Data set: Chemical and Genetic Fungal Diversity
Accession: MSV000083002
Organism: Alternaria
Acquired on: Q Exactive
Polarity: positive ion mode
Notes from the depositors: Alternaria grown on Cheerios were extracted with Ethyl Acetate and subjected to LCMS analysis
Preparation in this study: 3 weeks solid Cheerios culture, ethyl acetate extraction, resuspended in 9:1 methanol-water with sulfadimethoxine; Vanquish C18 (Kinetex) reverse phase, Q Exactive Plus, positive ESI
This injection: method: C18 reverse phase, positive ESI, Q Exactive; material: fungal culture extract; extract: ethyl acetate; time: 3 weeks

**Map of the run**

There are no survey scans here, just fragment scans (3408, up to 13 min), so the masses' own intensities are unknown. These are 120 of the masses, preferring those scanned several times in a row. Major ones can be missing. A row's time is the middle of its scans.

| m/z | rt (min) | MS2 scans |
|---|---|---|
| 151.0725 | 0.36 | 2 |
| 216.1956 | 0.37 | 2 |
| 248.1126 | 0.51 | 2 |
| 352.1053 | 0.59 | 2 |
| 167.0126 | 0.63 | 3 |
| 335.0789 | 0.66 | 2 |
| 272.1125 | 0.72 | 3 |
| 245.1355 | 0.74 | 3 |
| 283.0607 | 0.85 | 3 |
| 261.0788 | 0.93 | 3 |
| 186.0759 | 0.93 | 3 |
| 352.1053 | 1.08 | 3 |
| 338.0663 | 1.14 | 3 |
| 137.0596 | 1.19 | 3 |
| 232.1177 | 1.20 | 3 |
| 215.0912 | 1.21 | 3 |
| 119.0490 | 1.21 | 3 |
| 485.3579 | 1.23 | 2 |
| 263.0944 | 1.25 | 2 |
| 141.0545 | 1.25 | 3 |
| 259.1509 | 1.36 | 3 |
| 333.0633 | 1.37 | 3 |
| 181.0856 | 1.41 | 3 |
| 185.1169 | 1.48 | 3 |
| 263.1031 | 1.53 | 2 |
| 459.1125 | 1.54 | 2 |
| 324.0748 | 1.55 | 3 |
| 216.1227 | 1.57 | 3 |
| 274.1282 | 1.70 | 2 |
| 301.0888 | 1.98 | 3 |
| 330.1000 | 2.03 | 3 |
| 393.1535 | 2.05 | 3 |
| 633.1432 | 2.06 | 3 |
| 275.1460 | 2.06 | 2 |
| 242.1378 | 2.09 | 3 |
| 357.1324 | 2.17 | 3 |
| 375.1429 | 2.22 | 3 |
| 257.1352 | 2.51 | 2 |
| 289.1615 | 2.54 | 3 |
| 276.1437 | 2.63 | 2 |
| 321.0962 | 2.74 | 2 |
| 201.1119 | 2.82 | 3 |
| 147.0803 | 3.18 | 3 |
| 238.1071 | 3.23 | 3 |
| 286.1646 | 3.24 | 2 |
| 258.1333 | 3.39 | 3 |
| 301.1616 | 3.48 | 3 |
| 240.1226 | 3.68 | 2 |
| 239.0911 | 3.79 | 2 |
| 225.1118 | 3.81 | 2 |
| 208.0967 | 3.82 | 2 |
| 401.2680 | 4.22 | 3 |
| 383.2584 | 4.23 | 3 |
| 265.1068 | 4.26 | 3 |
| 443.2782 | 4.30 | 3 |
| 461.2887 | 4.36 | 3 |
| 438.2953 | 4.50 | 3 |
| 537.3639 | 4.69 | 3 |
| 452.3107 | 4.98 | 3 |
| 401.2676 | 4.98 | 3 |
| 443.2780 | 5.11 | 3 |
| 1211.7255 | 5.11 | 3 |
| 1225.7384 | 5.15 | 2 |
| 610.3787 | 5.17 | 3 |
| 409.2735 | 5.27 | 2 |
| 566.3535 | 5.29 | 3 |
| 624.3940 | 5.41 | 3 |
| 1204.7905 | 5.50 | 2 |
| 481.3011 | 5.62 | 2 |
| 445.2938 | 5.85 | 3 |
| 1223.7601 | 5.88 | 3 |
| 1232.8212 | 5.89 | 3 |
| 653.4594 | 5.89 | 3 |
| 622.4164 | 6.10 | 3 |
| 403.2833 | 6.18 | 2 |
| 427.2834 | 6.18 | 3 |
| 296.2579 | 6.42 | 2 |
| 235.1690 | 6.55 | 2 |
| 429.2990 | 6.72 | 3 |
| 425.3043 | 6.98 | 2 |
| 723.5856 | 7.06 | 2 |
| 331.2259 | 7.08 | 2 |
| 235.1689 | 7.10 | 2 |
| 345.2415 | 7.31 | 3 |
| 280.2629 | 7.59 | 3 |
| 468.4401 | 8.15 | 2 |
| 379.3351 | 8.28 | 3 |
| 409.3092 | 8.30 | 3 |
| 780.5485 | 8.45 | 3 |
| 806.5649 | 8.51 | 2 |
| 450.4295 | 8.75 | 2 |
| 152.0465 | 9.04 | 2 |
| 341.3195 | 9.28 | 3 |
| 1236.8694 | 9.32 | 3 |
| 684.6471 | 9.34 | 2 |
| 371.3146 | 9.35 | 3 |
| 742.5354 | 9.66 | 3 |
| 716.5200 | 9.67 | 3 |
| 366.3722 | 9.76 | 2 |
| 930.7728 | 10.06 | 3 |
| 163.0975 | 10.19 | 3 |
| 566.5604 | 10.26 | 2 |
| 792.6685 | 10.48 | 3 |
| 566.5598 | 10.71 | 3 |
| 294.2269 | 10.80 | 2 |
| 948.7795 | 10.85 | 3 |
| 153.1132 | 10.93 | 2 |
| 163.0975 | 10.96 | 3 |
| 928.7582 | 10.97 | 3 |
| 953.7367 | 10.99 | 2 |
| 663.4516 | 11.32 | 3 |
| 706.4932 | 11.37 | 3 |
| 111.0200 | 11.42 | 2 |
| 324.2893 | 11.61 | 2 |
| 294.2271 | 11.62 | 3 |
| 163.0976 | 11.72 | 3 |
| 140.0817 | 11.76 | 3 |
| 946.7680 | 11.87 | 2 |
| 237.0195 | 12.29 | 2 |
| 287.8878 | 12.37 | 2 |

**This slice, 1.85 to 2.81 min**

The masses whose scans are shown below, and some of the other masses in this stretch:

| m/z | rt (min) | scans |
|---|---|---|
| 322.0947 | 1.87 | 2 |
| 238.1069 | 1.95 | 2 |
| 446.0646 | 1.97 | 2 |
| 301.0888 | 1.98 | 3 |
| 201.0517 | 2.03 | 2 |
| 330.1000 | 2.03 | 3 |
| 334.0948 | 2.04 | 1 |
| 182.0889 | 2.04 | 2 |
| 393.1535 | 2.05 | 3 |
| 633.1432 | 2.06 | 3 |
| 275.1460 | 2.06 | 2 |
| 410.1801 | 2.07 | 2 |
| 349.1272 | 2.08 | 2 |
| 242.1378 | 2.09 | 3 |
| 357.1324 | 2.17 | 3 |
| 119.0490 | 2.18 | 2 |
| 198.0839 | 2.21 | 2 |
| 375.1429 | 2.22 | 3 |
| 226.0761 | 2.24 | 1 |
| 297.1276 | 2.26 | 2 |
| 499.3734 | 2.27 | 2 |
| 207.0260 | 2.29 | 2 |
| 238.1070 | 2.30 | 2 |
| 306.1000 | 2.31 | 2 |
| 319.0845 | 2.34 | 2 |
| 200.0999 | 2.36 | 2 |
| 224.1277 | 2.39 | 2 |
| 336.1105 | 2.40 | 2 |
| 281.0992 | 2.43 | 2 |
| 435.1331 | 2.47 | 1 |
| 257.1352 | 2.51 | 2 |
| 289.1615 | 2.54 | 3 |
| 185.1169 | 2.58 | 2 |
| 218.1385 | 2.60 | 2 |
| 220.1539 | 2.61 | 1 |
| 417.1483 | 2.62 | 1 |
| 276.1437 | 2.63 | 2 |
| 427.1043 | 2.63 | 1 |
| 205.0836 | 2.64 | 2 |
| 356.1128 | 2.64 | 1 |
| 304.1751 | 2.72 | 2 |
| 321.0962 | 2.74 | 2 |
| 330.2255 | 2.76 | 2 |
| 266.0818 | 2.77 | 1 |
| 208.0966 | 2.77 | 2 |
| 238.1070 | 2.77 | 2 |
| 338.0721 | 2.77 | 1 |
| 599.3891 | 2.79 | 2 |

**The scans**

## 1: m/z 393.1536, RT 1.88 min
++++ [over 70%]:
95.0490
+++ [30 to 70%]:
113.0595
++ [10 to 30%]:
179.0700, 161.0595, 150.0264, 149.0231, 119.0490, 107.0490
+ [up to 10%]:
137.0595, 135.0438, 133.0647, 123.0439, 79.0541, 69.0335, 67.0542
Assigned ions: 149.0231 C8H5O3+, 113.0595 C6H9O2+, 95.0490 C6H7O+. Best ion formula, uncertain: C20H25O8+. Confidence 0.81.
Ranked candidates:
19% Vermiculine, CC(=O)CC1CCC(=O)C=CC(=O)OC(CC(C)=O)CCC(=O)C=CC(=O)O1 as [M+H]+
10% Diplopyrone, CC(O)C1C=CC2OC(=O)C=CC2O1 as [2M+H]+
3% Diplobifuranylone D, CC(O)C1C=CC(C2C=CC(=O)O2)O1 as [2M+H]+
68% other

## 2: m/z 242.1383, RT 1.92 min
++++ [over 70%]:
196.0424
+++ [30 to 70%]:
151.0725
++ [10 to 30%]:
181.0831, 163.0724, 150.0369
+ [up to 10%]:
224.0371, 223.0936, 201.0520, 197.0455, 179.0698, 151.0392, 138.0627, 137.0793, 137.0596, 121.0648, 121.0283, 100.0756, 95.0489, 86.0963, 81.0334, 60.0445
Ion formula C12H20NO4+; adduct and structure open. This scan alone may not settle the call. Some main peaks are unassigned, so the spectrum may be mixed.

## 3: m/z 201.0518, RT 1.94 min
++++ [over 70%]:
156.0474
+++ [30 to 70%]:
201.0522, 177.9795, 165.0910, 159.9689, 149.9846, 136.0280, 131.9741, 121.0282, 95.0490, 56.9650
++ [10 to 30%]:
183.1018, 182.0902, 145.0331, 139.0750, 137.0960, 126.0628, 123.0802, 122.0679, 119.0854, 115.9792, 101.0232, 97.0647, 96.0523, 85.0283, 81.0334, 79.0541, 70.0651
Fragments with one fitting formula: 101.0232 C4H5O3+, 95.0490 C6H7O+, 85.0283 C4H5O2+, 81.0334 C5H5O+, 70.0651 C4H8N+. Formula: undetermined. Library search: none.

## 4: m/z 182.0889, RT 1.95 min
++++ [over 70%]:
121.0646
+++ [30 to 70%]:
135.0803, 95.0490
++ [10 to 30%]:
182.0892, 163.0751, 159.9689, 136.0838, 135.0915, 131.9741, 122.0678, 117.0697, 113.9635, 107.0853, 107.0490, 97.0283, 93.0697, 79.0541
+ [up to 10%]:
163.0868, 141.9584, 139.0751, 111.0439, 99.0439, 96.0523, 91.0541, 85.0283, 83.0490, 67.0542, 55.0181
Ion formula C10H13O3+; adduct and structure open. The selected precursor is its M+1 isotope peak. Confidence 0.97.

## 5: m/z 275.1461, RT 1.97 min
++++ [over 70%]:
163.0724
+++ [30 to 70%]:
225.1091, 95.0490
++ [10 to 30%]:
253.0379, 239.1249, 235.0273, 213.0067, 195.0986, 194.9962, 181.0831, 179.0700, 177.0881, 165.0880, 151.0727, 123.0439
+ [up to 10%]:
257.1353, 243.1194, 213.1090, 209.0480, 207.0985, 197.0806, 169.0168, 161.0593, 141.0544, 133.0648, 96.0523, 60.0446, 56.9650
Precursor loses 2 H2O to 239.1249. Best ion formula, uncertain: C9H19N6O4+. Another ion of the same compound would help confirm this. Confidence 0.54.

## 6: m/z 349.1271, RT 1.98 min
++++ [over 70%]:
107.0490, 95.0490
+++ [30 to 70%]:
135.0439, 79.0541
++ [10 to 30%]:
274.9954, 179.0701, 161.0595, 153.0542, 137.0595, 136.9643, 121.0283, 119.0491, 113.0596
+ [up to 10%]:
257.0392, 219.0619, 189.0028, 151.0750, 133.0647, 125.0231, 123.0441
Peaks explained: 179.0701 C10H11O3+, 135.0439 C8H7O2+, 113.0596 C6H9O2+, 107.0490 C7H7O+, 95.0490 C6H7O+, 79.0541 C6H7+. Best ion formula, uncertain: C18H21O7+. Confidence 0.63.

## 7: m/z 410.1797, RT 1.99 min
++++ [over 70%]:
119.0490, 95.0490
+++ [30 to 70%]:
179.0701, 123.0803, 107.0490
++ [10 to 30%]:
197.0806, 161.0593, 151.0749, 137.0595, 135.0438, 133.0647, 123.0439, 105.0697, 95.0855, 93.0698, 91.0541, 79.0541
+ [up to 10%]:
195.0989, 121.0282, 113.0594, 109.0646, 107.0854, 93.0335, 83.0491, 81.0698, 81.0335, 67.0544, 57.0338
Fragments: 119.0490 C8H7O+, 95.0490 C6H7O+. Best ion formula, uncertain: C20H28NO8+. Confidence 0.63.
Ranked candidates for C20H24O8 [M+NH4]+:
20% Vermiculine, CC(=O)CC1CCC(=O)C=CC(=O)OC(CC(C)=O)CCC(=O)C=CC(=O)O1
13% Vermiculinic acid, CC(=O)C=CCCC(=O)C=CC(=O)OC(CCC(=O)C=CC(=O)O)CC(C)=O
67% other

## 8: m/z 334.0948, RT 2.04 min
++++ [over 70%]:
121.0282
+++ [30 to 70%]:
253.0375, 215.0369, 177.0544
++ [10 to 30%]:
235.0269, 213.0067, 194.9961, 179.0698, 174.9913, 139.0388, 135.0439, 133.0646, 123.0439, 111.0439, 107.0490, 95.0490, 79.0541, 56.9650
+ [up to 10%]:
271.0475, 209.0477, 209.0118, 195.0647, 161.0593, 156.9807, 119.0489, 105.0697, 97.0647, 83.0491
Candidate ion formulas, none certain: C13H20NO7S+, score 0.86. Under C13H20NO7S+: fragment formulas: 253.0375 C8H13O7S+, 215.0369 C9H11O4S+, 177.0544 C10H9O3+, 139.0388 C7H7O3+, 123.0439 C7H7O2+, 121.0282 C7H5O2+. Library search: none.

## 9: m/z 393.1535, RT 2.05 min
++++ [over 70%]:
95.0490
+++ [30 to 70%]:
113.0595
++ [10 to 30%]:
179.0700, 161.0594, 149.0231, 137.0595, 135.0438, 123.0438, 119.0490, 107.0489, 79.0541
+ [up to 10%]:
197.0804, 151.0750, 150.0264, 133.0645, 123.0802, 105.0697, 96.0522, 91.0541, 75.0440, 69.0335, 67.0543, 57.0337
Fragments: 113.0595 C6H9O2+, 95.0490 C6H7O+. Best ion formula, uncertain: C20H25O8+. Confidence 0.81.
Ranked candidates:
19% Vermiculine, CC(=O)CC1CCC(=O)C=CC(=O)OC(CC(C)=O)CCC(=O)C=CC(=O)O1 as [M+H]+
10% Diplopyrone, CC(O)C1C=CC2OC(=O)C=CC2O1 as [2M+H]+
3% Diplobifuranylone D, CC(O)C1C=CC(C2C=CC(=O)O2)O1 as [2M+H]+
68% other

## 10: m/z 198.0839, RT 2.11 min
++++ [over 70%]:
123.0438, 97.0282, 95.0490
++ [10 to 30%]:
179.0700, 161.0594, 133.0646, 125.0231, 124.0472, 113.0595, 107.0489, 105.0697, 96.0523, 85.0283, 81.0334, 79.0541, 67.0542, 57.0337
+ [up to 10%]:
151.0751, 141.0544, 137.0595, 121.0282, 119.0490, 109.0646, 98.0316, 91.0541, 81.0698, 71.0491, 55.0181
Ion formula C10H13O4+; adduct and structure open. The selected precursor is its M+1 isotope peak. Confidence 0.98.

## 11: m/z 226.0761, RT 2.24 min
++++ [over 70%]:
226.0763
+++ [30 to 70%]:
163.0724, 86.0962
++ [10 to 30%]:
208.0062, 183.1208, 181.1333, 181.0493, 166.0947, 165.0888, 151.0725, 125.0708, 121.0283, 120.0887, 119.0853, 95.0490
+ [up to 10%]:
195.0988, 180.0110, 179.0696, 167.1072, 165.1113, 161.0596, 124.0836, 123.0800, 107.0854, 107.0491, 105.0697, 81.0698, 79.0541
Fragments with one fitting formula: 125.0708 C6H9N2O+, 86.0962 C5H12N+. Formula: undetermined. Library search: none.

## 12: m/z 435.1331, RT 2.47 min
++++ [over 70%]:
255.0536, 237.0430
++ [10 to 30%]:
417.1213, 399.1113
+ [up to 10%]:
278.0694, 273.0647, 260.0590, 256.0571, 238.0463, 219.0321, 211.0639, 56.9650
Peaks explained: 417.1213 C17H15F2N8O3+, 399.1113 C17H13F2N8O2+, 219.0321 C6H5F2N4O3+. C17H17F2N8O4+ fits the precursor's mass; [M+H]+ of C17H16F2N8O4. Structure not assigned.

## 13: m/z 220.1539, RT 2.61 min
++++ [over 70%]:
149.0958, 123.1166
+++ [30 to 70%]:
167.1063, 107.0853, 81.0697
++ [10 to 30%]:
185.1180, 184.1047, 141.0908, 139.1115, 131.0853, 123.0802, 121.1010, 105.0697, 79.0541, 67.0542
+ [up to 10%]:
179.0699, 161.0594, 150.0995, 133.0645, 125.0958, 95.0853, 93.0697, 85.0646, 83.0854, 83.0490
Fragments: 167.1063 C10H15O2+, 149.0958 C10H13O+, 123.1166 C9H15+. Ion C10H22NO4+, likely [M+NH4]+ of C10H18O4; structure open. Confidence 1.00.

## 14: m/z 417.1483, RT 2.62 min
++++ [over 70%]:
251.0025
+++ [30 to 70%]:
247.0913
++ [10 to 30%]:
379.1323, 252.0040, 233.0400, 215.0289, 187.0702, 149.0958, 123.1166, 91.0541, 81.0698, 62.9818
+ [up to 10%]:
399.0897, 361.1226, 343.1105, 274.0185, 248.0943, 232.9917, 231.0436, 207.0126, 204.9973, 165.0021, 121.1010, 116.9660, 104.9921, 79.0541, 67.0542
Fragments with one fitting formula: 149.0958 C10H13O+, 123.1166 C9H15+, 91.0541 C7H7+, 81.0698 C6H9+, 67.0542 C5H7+. Formula: undetermined. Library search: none.

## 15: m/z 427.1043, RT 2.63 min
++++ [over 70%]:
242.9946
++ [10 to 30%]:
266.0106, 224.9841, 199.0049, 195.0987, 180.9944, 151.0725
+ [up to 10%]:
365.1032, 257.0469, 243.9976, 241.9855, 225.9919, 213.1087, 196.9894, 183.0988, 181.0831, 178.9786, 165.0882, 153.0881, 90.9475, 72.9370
Reads as iron adduct ion (FeC18H27O8+). Confidence 0.61.

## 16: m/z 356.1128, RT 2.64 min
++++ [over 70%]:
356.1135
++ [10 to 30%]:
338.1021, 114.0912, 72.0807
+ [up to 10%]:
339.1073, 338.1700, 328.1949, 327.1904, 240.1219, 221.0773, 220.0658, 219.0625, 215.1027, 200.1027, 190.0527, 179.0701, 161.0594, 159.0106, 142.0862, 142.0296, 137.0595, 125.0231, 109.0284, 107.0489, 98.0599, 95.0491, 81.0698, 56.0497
Precursor loses H2O to 338.1021. Fragments with one fitting formula: 142.0862 C7H12NO2+, 114.0912 C6H12NO+, 98.0599 C5H8NO+, 72.0807 C4H10N+, 56.0497 C3H6N+. Candidate ion formulas, none certain: C14H23NNaO6S+, score 0.23. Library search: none.

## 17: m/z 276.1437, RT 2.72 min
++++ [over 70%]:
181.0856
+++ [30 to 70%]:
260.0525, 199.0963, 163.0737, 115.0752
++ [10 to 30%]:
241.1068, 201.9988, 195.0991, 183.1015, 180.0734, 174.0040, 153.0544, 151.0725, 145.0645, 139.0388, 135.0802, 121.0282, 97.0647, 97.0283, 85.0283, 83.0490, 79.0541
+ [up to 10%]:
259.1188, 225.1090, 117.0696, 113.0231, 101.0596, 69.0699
Fragments: 199.0963 C10H15O4+, 181.0856 C10H13O3+, 115.0752 C6H11O2+. Ion C12H22NO6+, likely [M+NH4]+ of C12H18O6; structure open. Confidence 0.97.

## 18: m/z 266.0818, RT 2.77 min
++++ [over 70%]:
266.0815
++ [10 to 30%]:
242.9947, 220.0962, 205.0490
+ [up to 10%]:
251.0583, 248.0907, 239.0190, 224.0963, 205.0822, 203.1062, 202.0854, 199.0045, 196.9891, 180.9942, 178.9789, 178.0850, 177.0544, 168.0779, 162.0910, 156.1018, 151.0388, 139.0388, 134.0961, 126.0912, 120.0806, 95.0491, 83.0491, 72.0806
Fragments with one fitting formula: 126.0912 C7H12NO+, 95.0491 C6H7O+, 83.0491 C5H7O+, 72.0806 C4H10N+. Formula: undetermined. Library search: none.

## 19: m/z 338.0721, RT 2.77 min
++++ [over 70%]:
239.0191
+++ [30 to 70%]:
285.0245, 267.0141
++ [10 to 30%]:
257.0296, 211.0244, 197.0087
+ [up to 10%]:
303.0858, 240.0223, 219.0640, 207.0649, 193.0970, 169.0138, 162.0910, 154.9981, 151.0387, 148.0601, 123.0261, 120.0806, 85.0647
Fragments with one fitting formula: 148.0601 C5H10NO4+, 120.0806 C8H10N+, 85.0647 C5H9O+. Candidate ion formulas, none certain: C12H20NO6S2+, score 0.31. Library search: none.

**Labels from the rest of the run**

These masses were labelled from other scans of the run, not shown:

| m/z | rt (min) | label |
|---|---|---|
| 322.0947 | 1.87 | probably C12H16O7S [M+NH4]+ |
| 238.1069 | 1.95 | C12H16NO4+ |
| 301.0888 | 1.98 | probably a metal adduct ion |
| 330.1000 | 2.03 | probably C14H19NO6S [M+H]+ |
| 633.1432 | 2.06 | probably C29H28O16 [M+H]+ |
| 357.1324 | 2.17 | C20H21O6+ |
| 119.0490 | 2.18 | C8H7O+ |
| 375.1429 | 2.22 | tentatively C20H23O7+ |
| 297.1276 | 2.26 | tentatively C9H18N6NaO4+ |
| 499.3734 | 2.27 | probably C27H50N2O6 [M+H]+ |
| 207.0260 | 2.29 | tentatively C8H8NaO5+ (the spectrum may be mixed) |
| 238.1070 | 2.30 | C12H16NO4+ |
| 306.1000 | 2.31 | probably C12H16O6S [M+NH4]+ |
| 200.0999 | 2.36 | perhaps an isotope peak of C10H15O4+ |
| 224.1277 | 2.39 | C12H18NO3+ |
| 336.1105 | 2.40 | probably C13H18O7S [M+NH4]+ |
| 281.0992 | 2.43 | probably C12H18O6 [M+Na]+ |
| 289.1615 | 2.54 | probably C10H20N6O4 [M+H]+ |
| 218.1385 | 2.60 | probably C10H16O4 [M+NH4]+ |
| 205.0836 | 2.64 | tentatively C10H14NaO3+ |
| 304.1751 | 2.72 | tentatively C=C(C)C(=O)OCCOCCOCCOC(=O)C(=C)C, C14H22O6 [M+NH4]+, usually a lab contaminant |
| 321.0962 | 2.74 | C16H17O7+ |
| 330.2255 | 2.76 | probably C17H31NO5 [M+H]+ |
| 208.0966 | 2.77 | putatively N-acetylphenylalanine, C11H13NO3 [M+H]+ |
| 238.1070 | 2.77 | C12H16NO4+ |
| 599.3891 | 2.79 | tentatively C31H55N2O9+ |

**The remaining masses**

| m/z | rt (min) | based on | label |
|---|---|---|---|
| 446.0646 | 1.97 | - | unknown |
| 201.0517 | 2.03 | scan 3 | unknown |
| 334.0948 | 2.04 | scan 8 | unknown |
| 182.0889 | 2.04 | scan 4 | perhaps an isotope peak of C10H13O3+ |
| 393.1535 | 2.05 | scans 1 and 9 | tentatively C20H25O8+ |
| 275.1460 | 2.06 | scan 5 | tentatively C9H19N6O4+ |
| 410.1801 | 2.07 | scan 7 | tentatively C20H28NO8+ |
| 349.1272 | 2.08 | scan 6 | tentatively C18H21O7+ |
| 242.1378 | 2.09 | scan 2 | probably C12H20NO4+ (the spectrum may be mixed) |
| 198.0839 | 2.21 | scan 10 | perhaps an isotope peak of C10H13O4+ |
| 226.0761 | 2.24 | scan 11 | unknown |
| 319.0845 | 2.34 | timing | probably [M+H]+ of the molecule that gives 336.1105 (C13H18O7S) |
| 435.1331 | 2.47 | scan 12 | probably C17H16F2N8O4 [M+H]+ |
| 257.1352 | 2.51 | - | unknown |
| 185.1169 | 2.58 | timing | probably [M+H-H2O]+ of the molecule that gives 220.1539 (C10H18O4) |
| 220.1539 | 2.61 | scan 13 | probably C10H18O4 [M+NH4]+ |
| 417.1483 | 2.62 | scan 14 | unknown |
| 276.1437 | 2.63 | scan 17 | probably C12H18O6 [M+NH4]+ |
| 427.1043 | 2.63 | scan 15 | probably an iron adduct ion |
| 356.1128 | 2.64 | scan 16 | unknown |
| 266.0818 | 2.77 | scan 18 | unknown |
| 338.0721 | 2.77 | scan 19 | unknown |

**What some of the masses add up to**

- At 2.40 min, 2 masses probably come from one molecule, C13H18O7S: 336.1105 [M+NH4]+ and 319.0845 [M+H]+.
- At 2.61 min, 2 masses probably come from one molecule, C10H18O4: 220.1539 [M+NH4]+ and 185.1169 [M+H-H2O]+.